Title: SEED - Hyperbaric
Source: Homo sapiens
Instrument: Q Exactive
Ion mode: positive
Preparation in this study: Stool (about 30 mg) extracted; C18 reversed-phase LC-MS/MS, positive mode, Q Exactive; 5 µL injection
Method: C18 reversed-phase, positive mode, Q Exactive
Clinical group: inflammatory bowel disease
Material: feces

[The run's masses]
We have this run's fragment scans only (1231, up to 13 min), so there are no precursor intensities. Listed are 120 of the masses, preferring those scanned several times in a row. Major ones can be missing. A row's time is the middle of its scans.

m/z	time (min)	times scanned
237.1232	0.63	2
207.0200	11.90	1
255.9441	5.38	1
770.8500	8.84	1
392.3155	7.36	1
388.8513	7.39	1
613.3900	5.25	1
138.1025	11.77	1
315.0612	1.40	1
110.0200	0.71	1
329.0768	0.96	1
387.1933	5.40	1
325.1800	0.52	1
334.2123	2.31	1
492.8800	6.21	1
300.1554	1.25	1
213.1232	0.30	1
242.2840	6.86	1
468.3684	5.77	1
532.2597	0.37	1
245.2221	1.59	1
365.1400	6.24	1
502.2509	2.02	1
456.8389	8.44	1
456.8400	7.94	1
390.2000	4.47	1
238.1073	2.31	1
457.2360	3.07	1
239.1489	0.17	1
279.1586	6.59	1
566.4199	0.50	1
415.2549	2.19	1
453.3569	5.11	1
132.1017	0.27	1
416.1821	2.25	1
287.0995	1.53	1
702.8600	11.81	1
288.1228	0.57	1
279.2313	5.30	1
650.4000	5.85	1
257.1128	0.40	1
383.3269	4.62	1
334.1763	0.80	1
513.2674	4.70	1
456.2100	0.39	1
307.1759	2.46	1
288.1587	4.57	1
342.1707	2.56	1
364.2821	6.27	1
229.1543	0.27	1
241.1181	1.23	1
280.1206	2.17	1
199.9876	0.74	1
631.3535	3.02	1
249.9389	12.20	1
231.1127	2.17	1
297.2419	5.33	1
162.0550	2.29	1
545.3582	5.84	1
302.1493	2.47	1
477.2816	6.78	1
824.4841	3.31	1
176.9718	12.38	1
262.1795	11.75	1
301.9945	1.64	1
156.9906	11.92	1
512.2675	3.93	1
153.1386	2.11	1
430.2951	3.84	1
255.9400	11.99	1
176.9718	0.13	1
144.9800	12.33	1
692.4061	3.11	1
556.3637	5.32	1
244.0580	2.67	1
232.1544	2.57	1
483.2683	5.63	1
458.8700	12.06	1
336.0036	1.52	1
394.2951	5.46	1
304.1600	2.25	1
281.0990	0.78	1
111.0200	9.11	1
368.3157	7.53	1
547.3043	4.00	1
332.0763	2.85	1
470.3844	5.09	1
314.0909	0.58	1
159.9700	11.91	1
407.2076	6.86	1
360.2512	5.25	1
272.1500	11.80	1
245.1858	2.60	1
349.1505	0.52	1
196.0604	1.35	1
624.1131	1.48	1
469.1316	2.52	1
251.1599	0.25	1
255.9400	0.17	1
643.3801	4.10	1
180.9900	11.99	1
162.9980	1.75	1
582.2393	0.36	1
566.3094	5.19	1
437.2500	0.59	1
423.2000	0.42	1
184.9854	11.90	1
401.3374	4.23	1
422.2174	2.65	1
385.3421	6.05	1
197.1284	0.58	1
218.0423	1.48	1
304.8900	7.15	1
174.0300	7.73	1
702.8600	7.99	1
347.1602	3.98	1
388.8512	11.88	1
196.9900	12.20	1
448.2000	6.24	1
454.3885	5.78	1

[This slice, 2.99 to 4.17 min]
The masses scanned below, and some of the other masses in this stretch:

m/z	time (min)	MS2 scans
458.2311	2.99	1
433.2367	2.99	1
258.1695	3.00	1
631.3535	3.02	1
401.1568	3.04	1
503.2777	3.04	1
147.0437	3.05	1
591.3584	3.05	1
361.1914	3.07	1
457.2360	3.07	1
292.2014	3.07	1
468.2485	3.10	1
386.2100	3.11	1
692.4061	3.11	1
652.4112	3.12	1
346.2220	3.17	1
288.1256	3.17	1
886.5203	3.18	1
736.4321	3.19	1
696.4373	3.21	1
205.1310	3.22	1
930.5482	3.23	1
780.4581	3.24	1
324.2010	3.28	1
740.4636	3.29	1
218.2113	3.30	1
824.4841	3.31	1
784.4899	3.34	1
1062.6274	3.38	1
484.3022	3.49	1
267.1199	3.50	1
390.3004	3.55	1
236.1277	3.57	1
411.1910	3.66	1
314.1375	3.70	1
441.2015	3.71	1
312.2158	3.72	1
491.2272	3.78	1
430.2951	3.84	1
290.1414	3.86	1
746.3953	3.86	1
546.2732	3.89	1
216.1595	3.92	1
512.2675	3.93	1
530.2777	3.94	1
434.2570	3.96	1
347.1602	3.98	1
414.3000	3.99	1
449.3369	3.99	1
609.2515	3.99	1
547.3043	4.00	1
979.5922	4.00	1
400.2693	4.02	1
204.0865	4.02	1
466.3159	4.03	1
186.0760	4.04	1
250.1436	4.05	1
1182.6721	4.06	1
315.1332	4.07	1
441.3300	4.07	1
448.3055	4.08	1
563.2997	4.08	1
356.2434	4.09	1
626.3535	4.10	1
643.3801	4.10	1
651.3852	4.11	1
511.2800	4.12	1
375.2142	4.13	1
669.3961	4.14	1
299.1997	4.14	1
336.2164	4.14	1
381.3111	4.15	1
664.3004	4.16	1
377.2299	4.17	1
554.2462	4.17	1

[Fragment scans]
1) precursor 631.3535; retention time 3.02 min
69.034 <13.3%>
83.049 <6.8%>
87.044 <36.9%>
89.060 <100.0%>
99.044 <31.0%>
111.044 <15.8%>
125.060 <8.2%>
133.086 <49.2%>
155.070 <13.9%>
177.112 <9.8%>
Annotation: Likely formula C28H54O15 ([M+H]+, ion C28H55O15+).
Structure candidates for C28H54O15 [M+H]+, most likely first: OCCOCCOCCOCCOCCOCCOC1COC2C(OCCOCCOCCOCCOCCO)COC12 (in silico): 17% | other: 83%
Assigned peaks: 69.034 = C4H5O+ | 83.049 = C5H7O+ | 87.044 = C4H7O2+ | 89.060 = C4H9O2+ | 99.044 = C5H7O2+ | 111.044 = C6H7O2+ | 125.060 = C7H9O2+ | 133.086 = C6H13O3+ | 155.070 = C8H11O3+ | 177.112 = C8H17O4+

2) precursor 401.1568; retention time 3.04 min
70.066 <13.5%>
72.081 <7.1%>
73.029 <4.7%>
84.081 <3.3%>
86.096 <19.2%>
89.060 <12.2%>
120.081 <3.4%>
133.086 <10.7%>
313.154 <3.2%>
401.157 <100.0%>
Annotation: Low-mass fragments fit 133.086 C6H13O3+, 120.081 C8H10N+, 89.060 C4H9O2+, 86.096 C5H12N+, 84.081 C5H10N+, 73.029 C3H5O2+, 72.081 C4H10N+, 70.066 C4H8N+. Formula: undetermined. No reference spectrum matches.

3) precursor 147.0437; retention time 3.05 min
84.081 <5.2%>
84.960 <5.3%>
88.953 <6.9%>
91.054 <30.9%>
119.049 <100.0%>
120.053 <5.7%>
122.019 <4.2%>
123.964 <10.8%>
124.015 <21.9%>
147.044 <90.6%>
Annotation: The ion is C9H7O2+.
Assigned peaks: 91.054 = C7H7+ | 119.049 = C8H7O+ | 147.044 = precursor

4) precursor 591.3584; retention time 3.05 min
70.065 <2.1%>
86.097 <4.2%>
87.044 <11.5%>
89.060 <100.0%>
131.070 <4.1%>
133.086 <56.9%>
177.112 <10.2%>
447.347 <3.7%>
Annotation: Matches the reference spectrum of HO-PEG13-OH. Formula C26H54O14, ion [M+H]+, structure OCCOCCOCCOCCOCCOCCOCCOCCOCCOCCOCCOCCOCCO. Stereochemistry is not determined.
Assigned peaks: 87.044 = C4H7O2+ | 89.060 = C4H9O2+ | 131.070 = C6H11O3+ | 133.086 = C6H13O3+ | 177.112 = C8H17O4+

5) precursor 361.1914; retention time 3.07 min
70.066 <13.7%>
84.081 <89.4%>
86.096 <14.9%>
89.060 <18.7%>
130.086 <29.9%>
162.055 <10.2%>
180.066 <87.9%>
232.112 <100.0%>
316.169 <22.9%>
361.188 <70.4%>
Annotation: Low-mass fragments fit 130.086 C6H12NO2+, 89.060 C4H9O2+, 86.096 C5H12N+, 84.081 C5H10N+, 70.066 C4H8N+. Formula: undetermined. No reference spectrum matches.

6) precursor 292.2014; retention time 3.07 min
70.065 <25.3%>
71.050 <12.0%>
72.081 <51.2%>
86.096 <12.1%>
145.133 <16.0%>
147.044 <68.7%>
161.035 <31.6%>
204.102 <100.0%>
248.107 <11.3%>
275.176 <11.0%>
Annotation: The ion is C16H26N3O2+.
Assigned peaks: 70.065 = C4H8N+ | 71.050 = C4H7O+ | 72.081 = C4H10N+ | 86.096 = C5H12N+ | 145.133 = C7H17N2O+ | 147.044 = C9H7O2+ | 204.102 = C12H14NO2+ | 275.176 = C16H23N2O2+

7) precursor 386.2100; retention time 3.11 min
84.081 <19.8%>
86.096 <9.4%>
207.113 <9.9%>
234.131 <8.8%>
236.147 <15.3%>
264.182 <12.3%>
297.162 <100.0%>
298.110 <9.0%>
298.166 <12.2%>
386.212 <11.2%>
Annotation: Low-mass fragments fit 86.096 C5H12N+, 84.081 C5H10N+. Ranked ion formulas (unconfirmed): C18H32N3O4S+ 0.08. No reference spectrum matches.

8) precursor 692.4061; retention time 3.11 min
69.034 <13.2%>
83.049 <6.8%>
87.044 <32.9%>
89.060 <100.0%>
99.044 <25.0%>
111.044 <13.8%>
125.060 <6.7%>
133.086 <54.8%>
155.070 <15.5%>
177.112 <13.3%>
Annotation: Likely formula C30H58O16 ([M+NH4]+, ion C30H62NO16+).
Assigned peaks: 69.034 = C4H5O+ | 83.049 = C5H7O+ | 87.044 = C4H7O2+ | 89.060 = C4H9O2+ | 99.044 = C5H7O2+ | 111.044 = C6H7O2+ | 125.060 = C7H9O2+ | 133.086 = C6H13O3+ | 155.070 = C8H11O3+ | 177.112 = C8H17O4+

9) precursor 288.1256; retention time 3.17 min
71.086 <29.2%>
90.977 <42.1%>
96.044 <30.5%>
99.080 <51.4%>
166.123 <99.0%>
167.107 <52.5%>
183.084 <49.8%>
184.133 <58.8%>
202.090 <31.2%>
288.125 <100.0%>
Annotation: The ion is C13H22NO4S+. Likely class: Carboxylic acids and derivatives.
Assigned peaks: 71.086 = C5H11+ | 96.044 = C5H6NO+ | 99.080 = C6H11O+ | 166.123 = C10H16NO+ | 167.107 = C10H15O2+ | 183.084 = C10H15OS+ | 184.133 = C10H18NO2+ | 202.090 = C9H16NO2S+ | 288.125 = precursor

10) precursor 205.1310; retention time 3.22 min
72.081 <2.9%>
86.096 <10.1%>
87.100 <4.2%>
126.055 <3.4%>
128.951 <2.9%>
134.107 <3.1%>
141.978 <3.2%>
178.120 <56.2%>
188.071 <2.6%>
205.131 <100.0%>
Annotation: Likely formula C10H18N2O ([M+Na]+, ion C10H18N2NaO+). This ion alone may not settle the call.
Assigned peaks: 72.081 = C4H10N+ | 86.096 = C5H12N+ | 178.120 = C9H17NNaO+ | 205.131 = precursor

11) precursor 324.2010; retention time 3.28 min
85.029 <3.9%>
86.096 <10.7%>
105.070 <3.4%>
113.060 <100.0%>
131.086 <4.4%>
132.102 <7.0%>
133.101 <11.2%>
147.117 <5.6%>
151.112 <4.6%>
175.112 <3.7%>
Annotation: Likely formula C14H26O7 ([M+NH4]+, ion C14H30NO7+). This scan alone may not settle the call.
Structure candidates for C14H26O7 [M+NH4]+, most likely first: C=C(C)C(=O)OCCOCCOCCOCCOCCO: 19% | O=C(OCCOCCOCCOCCOCCO)C1CC1 (in silico): 5% | other: 76%
Assigned peaks: 113.060 = C6H9O2+ | 131.086 = C10H11+ | 133.101 = C10H13+ | 147.117 = C11H15+ | 151.112 = C10H15O+

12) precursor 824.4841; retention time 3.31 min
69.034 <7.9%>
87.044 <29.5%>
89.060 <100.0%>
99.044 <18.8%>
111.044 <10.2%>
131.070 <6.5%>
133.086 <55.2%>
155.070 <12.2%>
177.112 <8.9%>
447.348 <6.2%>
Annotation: Best ion formula, uncertain: C36H74NO19+.
Structure candidates for C36H70O19 [M+NH4]+, most likely first: OCCOCCOCCOCCOCCOCCOCCOCCOC1COC2C(OCCOCCOCCOCCOCCOCCOCCO)COC12 (in silico): 9% | OCCOCCOCCOCCOCCOCCOCCOCCOCCOC1COC2C(OCCOCCOCCOCCOCCOCCO)COC12 (in silico): 3% | other: 88%
Assigned peaks: 69.034 = C4H5O+ | 87.044 = C4H7O2+ | 89.060 = C4H9O2+ | 99.044 = C5H7O2+ | 111.044 = C6H7O2+ | 131.070 = C6H11O3+ | 133.086 = C6H13O3+ | 155.070 = C8H11O3+ | 177.112 = C8H17O4+ | 447.348 = C28H47O4+

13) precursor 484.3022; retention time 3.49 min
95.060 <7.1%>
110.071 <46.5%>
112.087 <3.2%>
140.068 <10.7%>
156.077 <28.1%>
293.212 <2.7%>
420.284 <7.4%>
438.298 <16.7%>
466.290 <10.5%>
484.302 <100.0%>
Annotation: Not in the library, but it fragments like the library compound (CCCCCCCCCCCC(=O)NC(Cc1c[nH]cn1)C(=O)O) offset by +146.0579 = +C6H10O4. So [M+H]+ of C24H41N3O7. The scaffold is a hypothesis.
Assigned peaks: 95.060 = C5H7N2+ | 110.071 = C5H8N3+ | 112.087 = C5H10N3+ | 156.077 = C6H10N3O2+ | 438.298 = C23H40N3O5+ | 466.290 = C24H40N3O6+ | 484.302 = precursor

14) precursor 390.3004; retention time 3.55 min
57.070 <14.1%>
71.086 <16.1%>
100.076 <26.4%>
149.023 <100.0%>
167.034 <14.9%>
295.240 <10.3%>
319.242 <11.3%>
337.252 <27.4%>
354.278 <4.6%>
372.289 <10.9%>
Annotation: The ion is C24H40NO3+. Likely class: Steroids and steroid derivatives.
Assigned peaks: 57.070 = C4H9+ | 71.086 = C5H11+ | 100.076 = C5H10NO+ | 149.023 = C8H5O3+ | 319.242 = C24H31+ | 337.252 = C24H33O+ | 354.278 = C24H36NO+ | 372.289 = C24H38NO2+

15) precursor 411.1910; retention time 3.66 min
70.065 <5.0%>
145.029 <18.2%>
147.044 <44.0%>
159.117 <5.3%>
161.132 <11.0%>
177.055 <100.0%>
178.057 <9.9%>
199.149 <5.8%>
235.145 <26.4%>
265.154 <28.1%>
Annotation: [M+H]+ of C23H26N2O5, probably COc1cc(C=CC(=O)NCCCCNC(=O)C=Cc2ccc(O)cc2)ccc1O. Likely class: Cinnamic acids and derivatives.
Structure candidates for C23H26N2O5 [M+H]+, most likely first: COc1cc(C=CC(=O)NCCCCNC(=O)C=Cc2ccc(O)cc2)ccc1O: 70% | Coumaroyl feruloylputrescine, COc1cc(C=CC(=O)N(CCCCN)C(=O)C=Cc2ccc(O)cc2)ccc1O: 4% | other: 26%
Assigned peaks: 70.065 = C4H8N+ | 145.029 = C9H5O2+ | 147.044 = C9H7O2+ coumaroyl acylium | 159.117 = C12H15+ | 161.132 = C12H17+ | 177.055 = C10H9O3+ feruloyl acylium | 199.149 = C15H19+ | 235.145 = C13H19N2O2+ | 265.154 = C14H21N2O3+

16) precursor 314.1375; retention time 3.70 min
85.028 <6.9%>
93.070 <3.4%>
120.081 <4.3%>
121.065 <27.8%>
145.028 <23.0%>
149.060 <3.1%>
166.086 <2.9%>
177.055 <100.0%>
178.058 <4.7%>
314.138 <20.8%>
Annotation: The ion is C18H20NO4+.
Assigned peaks: 85.028 = C4H5O2+ | 120.081 = C8H10N+ | 121.065 = C8H9O+ | 145.028 = C9H5O2+ | 177.055 = C10H9O3+ | 314.138 = precursor

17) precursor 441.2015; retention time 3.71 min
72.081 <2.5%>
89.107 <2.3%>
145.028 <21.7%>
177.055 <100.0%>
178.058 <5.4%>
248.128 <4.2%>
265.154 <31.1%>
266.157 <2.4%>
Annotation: C24H28N2O6, seen as [M+H]+. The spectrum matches Diferuloyl putrescine, COc1cc(C=CC(=O)NCCCCNC(=O)C=Cc2ccc(O)c(OC)c2)ccc1O (MSI level 2).
Assigned peaks: 145.028 = C9H5O2+ | 177.055 = C10H9O3+ feruloyl acylium | 248.128 = C14H18NO3+ | 265.154 = C14H21N2O3+

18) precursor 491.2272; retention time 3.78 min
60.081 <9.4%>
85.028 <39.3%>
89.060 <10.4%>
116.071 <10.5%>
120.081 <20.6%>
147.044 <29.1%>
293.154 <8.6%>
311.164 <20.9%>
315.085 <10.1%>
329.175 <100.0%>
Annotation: Mass differences fit C6H10O5 to 329.175, C6H12O6 to 311.164. Low-mass fragments fit 120.081 C8H10N+, 116.071 C5H10NO2+, 89.060 C4H9O2+, 85.028 C4H5O2+, 60.081 C3H10N+. Formula: undetermined. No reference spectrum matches.

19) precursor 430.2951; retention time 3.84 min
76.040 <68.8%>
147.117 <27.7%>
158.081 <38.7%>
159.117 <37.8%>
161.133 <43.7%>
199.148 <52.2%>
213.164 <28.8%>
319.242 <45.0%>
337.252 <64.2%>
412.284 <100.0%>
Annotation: glycocholic acid, CC(CCC(=O)NCC(=O)O)C1CCC2C3C(O)CC4CC(O)CCC4(C)C3CC(O)C12C or a close isomer (C26H43NO6, [M+H-2H2O]+). Likely class: Steroids and steroid derivatives.
Structure candidates for C26H43NO6 [M+H-2H2O]+, most likely first: glycocholic acid, CC(CCC(=O)NCC(=O)O)C1CCC2C3C(O)CC4CC(O)CCC4(C)C3CC(O)C12C: 42% | other: 58%
Assigned peaks: 76.040 = C2H6NO2+ | 147.117 = C11H15+ | 158.081 = C7H12NO3+ | 159.117 = C12H15+ | 161.133 = C12H17+ | 199.148 = C15H19+ | 213.164 = C16H21+ | 319.242 = C24H31+ | 337.252 = C24H33O+ | 412.284 = C26H38NO3+

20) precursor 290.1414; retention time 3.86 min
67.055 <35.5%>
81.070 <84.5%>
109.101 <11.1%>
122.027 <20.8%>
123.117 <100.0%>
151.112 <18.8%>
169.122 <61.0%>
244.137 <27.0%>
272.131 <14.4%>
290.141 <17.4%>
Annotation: Likely formula C13H23NO4S ([M+H]+, ion C13H24NO4S+). Likely class: Carboxylic acids and derivatives.
Assigned peaks: 67.055 = C5H7+ | 81.070 = C6H9+ | 109.101 = C8H13+ | 122.027 = C3H8NO2S+ | 123.117 = C9H15+ | 151.112 = C10H15O+ | 169.122 = C10H17O2+ | 244.137 = C12H22NO2S+ | 272.131 = C13H22NO3S+ | 290.141 = precursor

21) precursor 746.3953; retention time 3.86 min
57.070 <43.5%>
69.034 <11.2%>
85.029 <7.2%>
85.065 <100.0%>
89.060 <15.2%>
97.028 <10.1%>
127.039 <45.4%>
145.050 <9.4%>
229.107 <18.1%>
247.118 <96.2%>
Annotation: Likely formula C36H56O15 ([M+NH4]+, ion C36H60NO15+).
Structure candidates for C36H56O15 [M+NH4]+, most likely first: C=C1C2CCC3C4(C)CC(OC5OC(CO)C(O)C(OC6OC(CO)C(O)C(O)C6O)C5OC(=O)CC(C)C)CC(C(=O)O)C4CCC3(C2)C1O: 17% | C=C1C2CCC3C4(C)CC(OC5OC(CO)C(OC6OC(CO)C(O)C(O)C6O)C(O)C5OC(=O)CC(C)C)CC(C(=O)O)C4CCC3(C2)C1O: 10% | other: 73%
Assigned peaks: 57.070 = C4H9+ | 69.034 = C4H5O+ | 85.029 = C4H5O2+ | 85.065 = C5H9O+ | 89.060 = C4H9O2+ | 97.028 = C5H5O2+ | 127.039 = C6H7O3+ | 145.050 = C6H9O4+ | 229.107 = C11H17O5+ | 247.118 = C11H19O6+

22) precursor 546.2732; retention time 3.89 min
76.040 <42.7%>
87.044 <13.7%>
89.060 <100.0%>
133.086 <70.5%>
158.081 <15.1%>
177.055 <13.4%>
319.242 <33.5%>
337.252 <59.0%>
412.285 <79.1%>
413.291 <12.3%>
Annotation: [M+H]+ of C26H43NO9S; a weak lead is CC(CCC(=O)NCC(=O)O)C1CCC2C3C(O)CC4CC(OS(=O)(=O)O)CCC4(C)C3CC(O)C12C or something close to it. Likely class: Steroids and steroid derivatives.
Structure candidates for C26H43NO9S [M+H]+, most likely first: CC(CCC(=O)NCC(=O)O)C1CCC2C3C(O)CC4CC(OS(=O)(=O)O)CCC4(C)C3CC(O)C12C: 13% | CC(CCC(=O)NCC(=O)O)C1CCC2C3C(OS(=O)(=O)O)CC4CC(O)CCC4(C)C3CC(O)C12C: 4% | other: 83%
Assigned peaks: 76.040 = C2H6NO2+ | 87.044 = C4H7O2+ | 89.060 = C4H9O2+ | 133.086 = C6H13O3+ | 158.081 = C7H12NO3+ | 177.055 = C10H9O3+ | 319.242 = C24H31+ | 337.252 = C24H33O+ | 413.291 = C23H41O6+

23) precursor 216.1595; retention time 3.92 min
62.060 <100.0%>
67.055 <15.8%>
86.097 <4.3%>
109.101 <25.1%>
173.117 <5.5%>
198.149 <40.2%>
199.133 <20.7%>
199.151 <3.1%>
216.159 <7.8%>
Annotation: Likely formula C11H21NO3 ([M+H]+, ion C11H22NO3+). Likely class: Organonitrogen compounds.
Structure candidates for C11H21NO3 [M+H]+, most likely first: O=CCCCCCCCC(=O)NCCO (in silico): 11% | CC(=O)CCCCCCC(=O)NCCO (in silico): 7% | other: 82%
Assigned peaks: 62.060 = C2H8NO+ | 67.055 = C5H7+ | 86.097 = C5H12N+ | 109.101 = C8H13+ | 173.117 = C9H17O3+ | 198.149 = C11H20NO2+ | 199.133 = C11H19O3+ | 216.159 = precursor

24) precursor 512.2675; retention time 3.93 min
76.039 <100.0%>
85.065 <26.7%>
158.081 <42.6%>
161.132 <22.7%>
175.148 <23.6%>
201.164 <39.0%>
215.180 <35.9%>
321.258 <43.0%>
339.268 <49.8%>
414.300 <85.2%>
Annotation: Best ion formula, uncertain: C26H42NO7S+. Likely class: Steroids and steroid derivatives.
Assigned peaks: 76.039 = C2H6NO2+ | 85.065 = C5H9O+ | 158.081 = C7H12NO3+ | 161.132 = C12H17+ | 175.148 = C13H19+ | 201.164 = C15H21+ | 215.180 = C16H23+ | 321.258 = C24H33+ | 339.268 = C24H35O+ | 414.300 = C26H40NO3+

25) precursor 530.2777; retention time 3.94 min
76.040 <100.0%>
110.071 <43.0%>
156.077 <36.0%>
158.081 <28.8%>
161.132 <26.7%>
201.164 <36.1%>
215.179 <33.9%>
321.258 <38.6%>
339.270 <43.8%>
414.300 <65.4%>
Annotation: Likely formula C26H43NO8S ([M+H]+, ion C26H44NO8S+). Likely class: Steroids and steroid derivatives.
Assigned peaks: 76.040 = C2H6NO2+ | 158.081 = C7H12NO3+ | 161.132 = C12H17+ | 201.164 = C15H21+ | 215.179 = C16H23+ | 321.258 = C24H33+ | 339.270 = C21H39OS+

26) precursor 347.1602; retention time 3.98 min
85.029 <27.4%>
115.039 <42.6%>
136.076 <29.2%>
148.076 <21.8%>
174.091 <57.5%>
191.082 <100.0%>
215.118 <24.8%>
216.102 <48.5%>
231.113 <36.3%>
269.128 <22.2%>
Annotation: Best ion formula, uncertain: C18H23N2O5+.
Assigned peaks: 85.029 = C4H5O2+ | 115.039 = C5H7O3+ | 136.076 = C8H10NO+ | 148.076 = C9H10NO+ | 174.091 = C11H12NO+ | 191.082 = C10H11N2O2+ | 215.118 = C13H15N2O+ | 216.102 = C13H14NO2+ | 231.113 = C13H15N2O2+ | 269.128 = C16H17N2O2+

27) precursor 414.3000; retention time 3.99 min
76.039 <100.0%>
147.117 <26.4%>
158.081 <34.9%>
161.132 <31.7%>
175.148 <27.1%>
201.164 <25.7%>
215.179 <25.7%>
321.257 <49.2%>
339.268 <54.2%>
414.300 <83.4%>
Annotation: The ion is C26H40NO3+. Likely class: Steroids and steroid derivatives. May be an in-source fragment.
Assigned peaks: 76.039 = C2H6NO2+ | 147.117 = C11H15+ | 158.081 = C7H12NO3+ | 161.132 = C12H17+ | 175.148 = C13H19+ | 201.164 = C15H21+ | 215.179 = C16H23+ | 321.257 = C24H33+ | 339.268 = C24H35O+ | 414.300 = precursor

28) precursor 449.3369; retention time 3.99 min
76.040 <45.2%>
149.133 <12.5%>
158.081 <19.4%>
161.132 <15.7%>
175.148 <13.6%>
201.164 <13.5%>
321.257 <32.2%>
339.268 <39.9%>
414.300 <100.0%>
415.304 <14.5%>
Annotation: Best ion formula, uncertain: C26H45N2O4+.
Structure candidates for C26H41NO4 [M+NH4]+, most likely first: CC(CCC(=O)NCC(=O)O)C1CCC2C3CC=C4CC(O)CCC4(C)C3CCC12C: 12% | other: 88%
Assigned peaks: 76.040 = C2H6NO2+ | 149.133 = C11H17+ | 158.081 = C7H12NO3+ | 161.132 = C12H17+ | 175.148 = C13H19+ | 201.164 = C15H21+ | 321.257 = C24H33+ | 339.268 = C24H35O+ | 414.300 = C26H40NO3+

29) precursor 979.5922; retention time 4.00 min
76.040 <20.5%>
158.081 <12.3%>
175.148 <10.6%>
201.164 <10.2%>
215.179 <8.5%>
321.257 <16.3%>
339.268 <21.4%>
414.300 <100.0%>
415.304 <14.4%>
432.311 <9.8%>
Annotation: Low-mass fragments fit 158.081 C7H12NO3+, 76.040 C2H6NO2+. Formula: undetermined. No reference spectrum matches.

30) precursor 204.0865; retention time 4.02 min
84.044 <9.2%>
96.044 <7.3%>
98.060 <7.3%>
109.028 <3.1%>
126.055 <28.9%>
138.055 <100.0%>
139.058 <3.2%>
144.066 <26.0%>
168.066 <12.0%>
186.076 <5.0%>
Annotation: The ion is C8H14NO5+. Likely class: Organooxygen compounds.
Assigned peaks: 84.044 = C4H6NO+ | 96.044 = C5H6NO+ | 98.060 = C5H8NO+ | 126.055 = C6H8NO2+ | 138.055 = C7H8NO2+ | 144.066 = C6H10NO3+ | 168.066 = C8H10NO3+ | 186.076 = C8H12NO4+

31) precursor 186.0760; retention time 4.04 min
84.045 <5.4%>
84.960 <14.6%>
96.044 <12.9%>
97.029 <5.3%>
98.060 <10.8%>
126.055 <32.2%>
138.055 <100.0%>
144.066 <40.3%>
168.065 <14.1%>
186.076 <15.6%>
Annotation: The ion is C8H12NO4+. Likely class: Organooxygen compounds.
Assigned peaks: 84.045 = C4H6NO+ | 96.044 = C5H6NO+ | 97.029 = C5H5O2+ | 98.060 = C5H8NO+ | 126.055 = C6H8NO2+ | 138.055 = C7H8NO2+ | 144.066 = C6H10NO3+ | 168.065 = C8H10NO3+ | 186.076 = precursor

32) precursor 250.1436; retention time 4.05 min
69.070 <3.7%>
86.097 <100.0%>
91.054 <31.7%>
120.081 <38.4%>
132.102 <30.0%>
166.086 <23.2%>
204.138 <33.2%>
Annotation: The ion is C14H20NO3+. Likely class: Carboxylic acids and derivatives.
Assigned peaks: 86.097 = C5H12N+ | 91.054 = C7H7+ | 120.081 = C8H10N+ | 132.102 = C6H14NO2+ | 166.086 = C9H12NO2+ | 204.138 = C13H18NO+

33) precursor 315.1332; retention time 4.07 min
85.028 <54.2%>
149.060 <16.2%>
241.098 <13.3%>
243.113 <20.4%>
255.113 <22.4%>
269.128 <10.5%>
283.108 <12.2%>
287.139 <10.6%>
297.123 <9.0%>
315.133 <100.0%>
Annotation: The ion is C17H19N2O4+.
Assigned peaks: 85.028 = C4H5O2+ | 149.060 = C9H9O2+ | 241.098 = C14H13N2O2+ | 243.113 = C14H15N2O2+ | 255.113 = C15H15N2O2+ | 269.128 = C16H17N2O2+ | 283.108 = C16H15N2O3+ | 287.139 = C16H19N2O3+ | 297.123 = C17H17N2O3+ | 315.133 = precursor

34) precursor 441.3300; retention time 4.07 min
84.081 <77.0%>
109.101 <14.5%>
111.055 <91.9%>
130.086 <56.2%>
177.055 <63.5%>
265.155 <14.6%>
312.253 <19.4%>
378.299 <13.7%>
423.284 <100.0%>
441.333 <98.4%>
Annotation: Low-mass fragments fit 130.086 C6H12NO2+, 111.055 C5H7N2O+, 109.101 C8H13+, 84.081 C5H10N+. Formula: undetermined. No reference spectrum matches.

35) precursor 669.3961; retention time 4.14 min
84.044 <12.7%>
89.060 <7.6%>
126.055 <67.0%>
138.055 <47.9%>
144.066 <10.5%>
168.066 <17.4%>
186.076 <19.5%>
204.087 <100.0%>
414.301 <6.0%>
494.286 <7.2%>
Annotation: Best ion formula, uncertain: C34H57N2O11+.
Structure candidates for C34H56N2O11 [M+H]+, most likely first: CC(=O)NC1C(OC2CCC3(C)C(C2)CC(O)C2C3CC(O)C3(C)C(C(C)CCC(=O)NCC(=O)O)CCC23)OC(CO)C(O)C1O: 16% | other: 84%
Assigned peaks: 84.044 = C4H6NO+ | 89.060 = C4H9O2+ | 126.055 = C6H8NO2+ | 138.055 = C7H8NO2+ | 144.066 = C6H10NO3+ | 168.066 = C8H10NO3+ | 186.076 = C8H12NO4+ | 204.087 = C8H14NO5+ | 414.301 = C26H40NO3+

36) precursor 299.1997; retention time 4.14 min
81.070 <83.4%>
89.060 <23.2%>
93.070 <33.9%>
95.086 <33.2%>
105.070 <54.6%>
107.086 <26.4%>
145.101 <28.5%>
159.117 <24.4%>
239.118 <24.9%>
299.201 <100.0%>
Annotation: Low-mass fragments fit 159.117 C12H15+, 145.101 C11H13+, 107.086 C8H11+, 105.070 C8H9+, 95.086 C7H11+, 93.070 C7H9+, 89.060 C4H9O2+, 81.070 C6H9+. Formula: undetermined. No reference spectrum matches.

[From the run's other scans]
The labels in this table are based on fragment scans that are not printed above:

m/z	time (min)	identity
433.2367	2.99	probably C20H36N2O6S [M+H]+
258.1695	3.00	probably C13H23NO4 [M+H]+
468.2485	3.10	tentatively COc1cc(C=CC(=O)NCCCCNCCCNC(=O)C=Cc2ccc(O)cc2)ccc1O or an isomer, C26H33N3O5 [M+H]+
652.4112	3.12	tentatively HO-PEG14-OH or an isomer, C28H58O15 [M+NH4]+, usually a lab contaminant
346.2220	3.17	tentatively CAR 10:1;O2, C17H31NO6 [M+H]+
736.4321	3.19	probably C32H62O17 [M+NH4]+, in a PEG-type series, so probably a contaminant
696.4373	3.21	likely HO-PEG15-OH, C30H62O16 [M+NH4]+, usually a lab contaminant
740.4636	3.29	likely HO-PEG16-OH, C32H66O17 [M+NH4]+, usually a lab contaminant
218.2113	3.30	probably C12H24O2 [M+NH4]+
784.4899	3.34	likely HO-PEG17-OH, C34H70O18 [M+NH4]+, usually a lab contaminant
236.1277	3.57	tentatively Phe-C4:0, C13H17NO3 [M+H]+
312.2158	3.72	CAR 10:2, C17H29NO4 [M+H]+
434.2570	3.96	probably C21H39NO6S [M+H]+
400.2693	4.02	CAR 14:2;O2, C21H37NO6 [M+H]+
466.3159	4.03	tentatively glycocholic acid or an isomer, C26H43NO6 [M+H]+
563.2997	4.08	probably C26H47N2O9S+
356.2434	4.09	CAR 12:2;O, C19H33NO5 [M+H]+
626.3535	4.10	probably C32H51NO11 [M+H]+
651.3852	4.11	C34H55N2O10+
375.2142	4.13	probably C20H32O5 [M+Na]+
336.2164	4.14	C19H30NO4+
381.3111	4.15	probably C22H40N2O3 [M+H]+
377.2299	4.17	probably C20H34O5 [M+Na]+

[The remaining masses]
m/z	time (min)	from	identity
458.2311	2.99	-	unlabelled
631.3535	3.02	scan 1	probably C28H54O15 [M+H]+
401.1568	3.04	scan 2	unlabelled
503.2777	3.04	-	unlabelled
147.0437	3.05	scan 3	C9H7O2+
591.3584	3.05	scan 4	putatively HO-PEG13-OH, C26H54O14 [M+H]+, usually a lab contaminant
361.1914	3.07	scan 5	unlabelled
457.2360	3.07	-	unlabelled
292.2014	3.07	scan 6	C16H26N3O2+
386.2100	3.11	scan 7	unlabelled
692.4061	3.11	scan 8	probably C30H58O16 [M+NH4]+, in a PEG-type series, so probably a contaminant
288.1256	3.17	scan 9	C13H22NO4S+
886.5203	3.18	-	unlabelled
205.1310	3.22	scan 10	probably C10H18N2O [M+Na]+
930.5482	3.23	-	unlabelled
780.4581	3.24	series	likely a PEG-type polymer or detergent, in a series with steps of C2H4O
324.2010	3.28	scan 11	probably C14H26O7 [M+NH4]+
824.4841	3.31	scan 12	tentatively C36H74NO19+, in a PEG-type series, so probably a contaminant
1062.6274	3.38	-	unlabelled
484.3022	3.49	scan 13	probably C24H41N3O7 [M+H]+
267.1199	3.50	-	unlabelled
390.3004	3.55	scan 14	C24H40NO3+
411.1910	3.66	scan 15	likely COc1cc(C=CC(=O)NCCCCNC(=O)C=Cc2ccc(O)cc2)ccc1O, C23H26N2O5 [M+H]+
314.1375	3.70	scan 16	C18H20NO4+
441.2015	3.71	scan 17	putatively Diferuloyl putrescine, C24H28N2O6 [M+H]+
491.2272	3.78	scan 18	unlabelled
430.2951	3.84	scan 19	glycocholic acid or an isomer, C26H43NO6 [M+H-2H2O]+
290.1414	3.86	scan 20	probably C13H23NO4S [M+H]+
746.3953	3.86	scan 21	probably C36H56O15 [M+NH4]+
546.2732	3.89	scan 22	tentatively CC(CCC(=O)NCC(=O)O)C1CCC2C3C(O)CC4CC(OS(=O)(=O)O)CCC4(C)C3CC(O)C12C or an isomer, C26H43NO9S [M+H]+
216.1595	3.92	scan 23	probably C11H21NO3 [M+H]+
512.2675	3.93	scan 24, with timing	probably [M+H-H2O]+ of the molecule that gives 530.2777 (C26H43NO8S)
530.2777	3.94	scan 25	probably C26H43NO8S [M+H]+
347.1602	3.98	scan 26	tentatively C18H23N2O5+
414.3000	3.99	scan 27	C26H40NO3+
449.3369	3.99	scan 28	tentatively C26H45N2O4+
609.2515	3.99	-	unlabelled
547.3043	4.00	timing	probably [M+NH4]+ of the molecule that gives 530.2777 (C26H43NO8S)
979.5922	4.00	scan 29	unlabelled
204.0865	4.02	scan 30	C8H14NO5+
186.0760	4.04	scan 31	C8H12NO4+
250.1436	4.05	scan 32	C14H20NO3+
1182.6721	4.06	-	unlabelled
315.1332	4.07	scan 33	C17H19N2O4+
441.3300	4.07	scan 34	unlabelled
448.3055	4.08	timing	probably [M+H-H2O]+ of the molecule that gives 466.3159 (tentatively glycocholic acid or an isomer)
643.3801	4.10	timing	probably [M+NH4]+ of the molecule that gives 626.3535 (C32H51NO11)
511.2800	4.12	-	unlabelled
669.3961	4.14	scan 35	tentatively C34H57N2O11+
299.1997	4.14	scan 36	unlabelled
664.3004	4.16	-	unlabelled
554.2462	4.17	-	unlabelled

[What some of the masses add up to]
- At 3.94 min, 3 masses probably come from one molecule, C26H43NO8S: 530.2777 [M+H]+, 547.3043 [M+NH4]+ and 512.2675 [M+H-H2O]+.
- At 4.03 min, 2 masses probably come from one molecule, tentatively glycocholic acid or an isomer (C26H43NO6): 466.3159 [M+H]+ and 448.3055 [M+H-H2O]+.
- At 4.10 min, 2 masses probably come from one molecule, C32H51NO11: 626.3535 [M+H]+ and 643.3801 [M+NH4]+.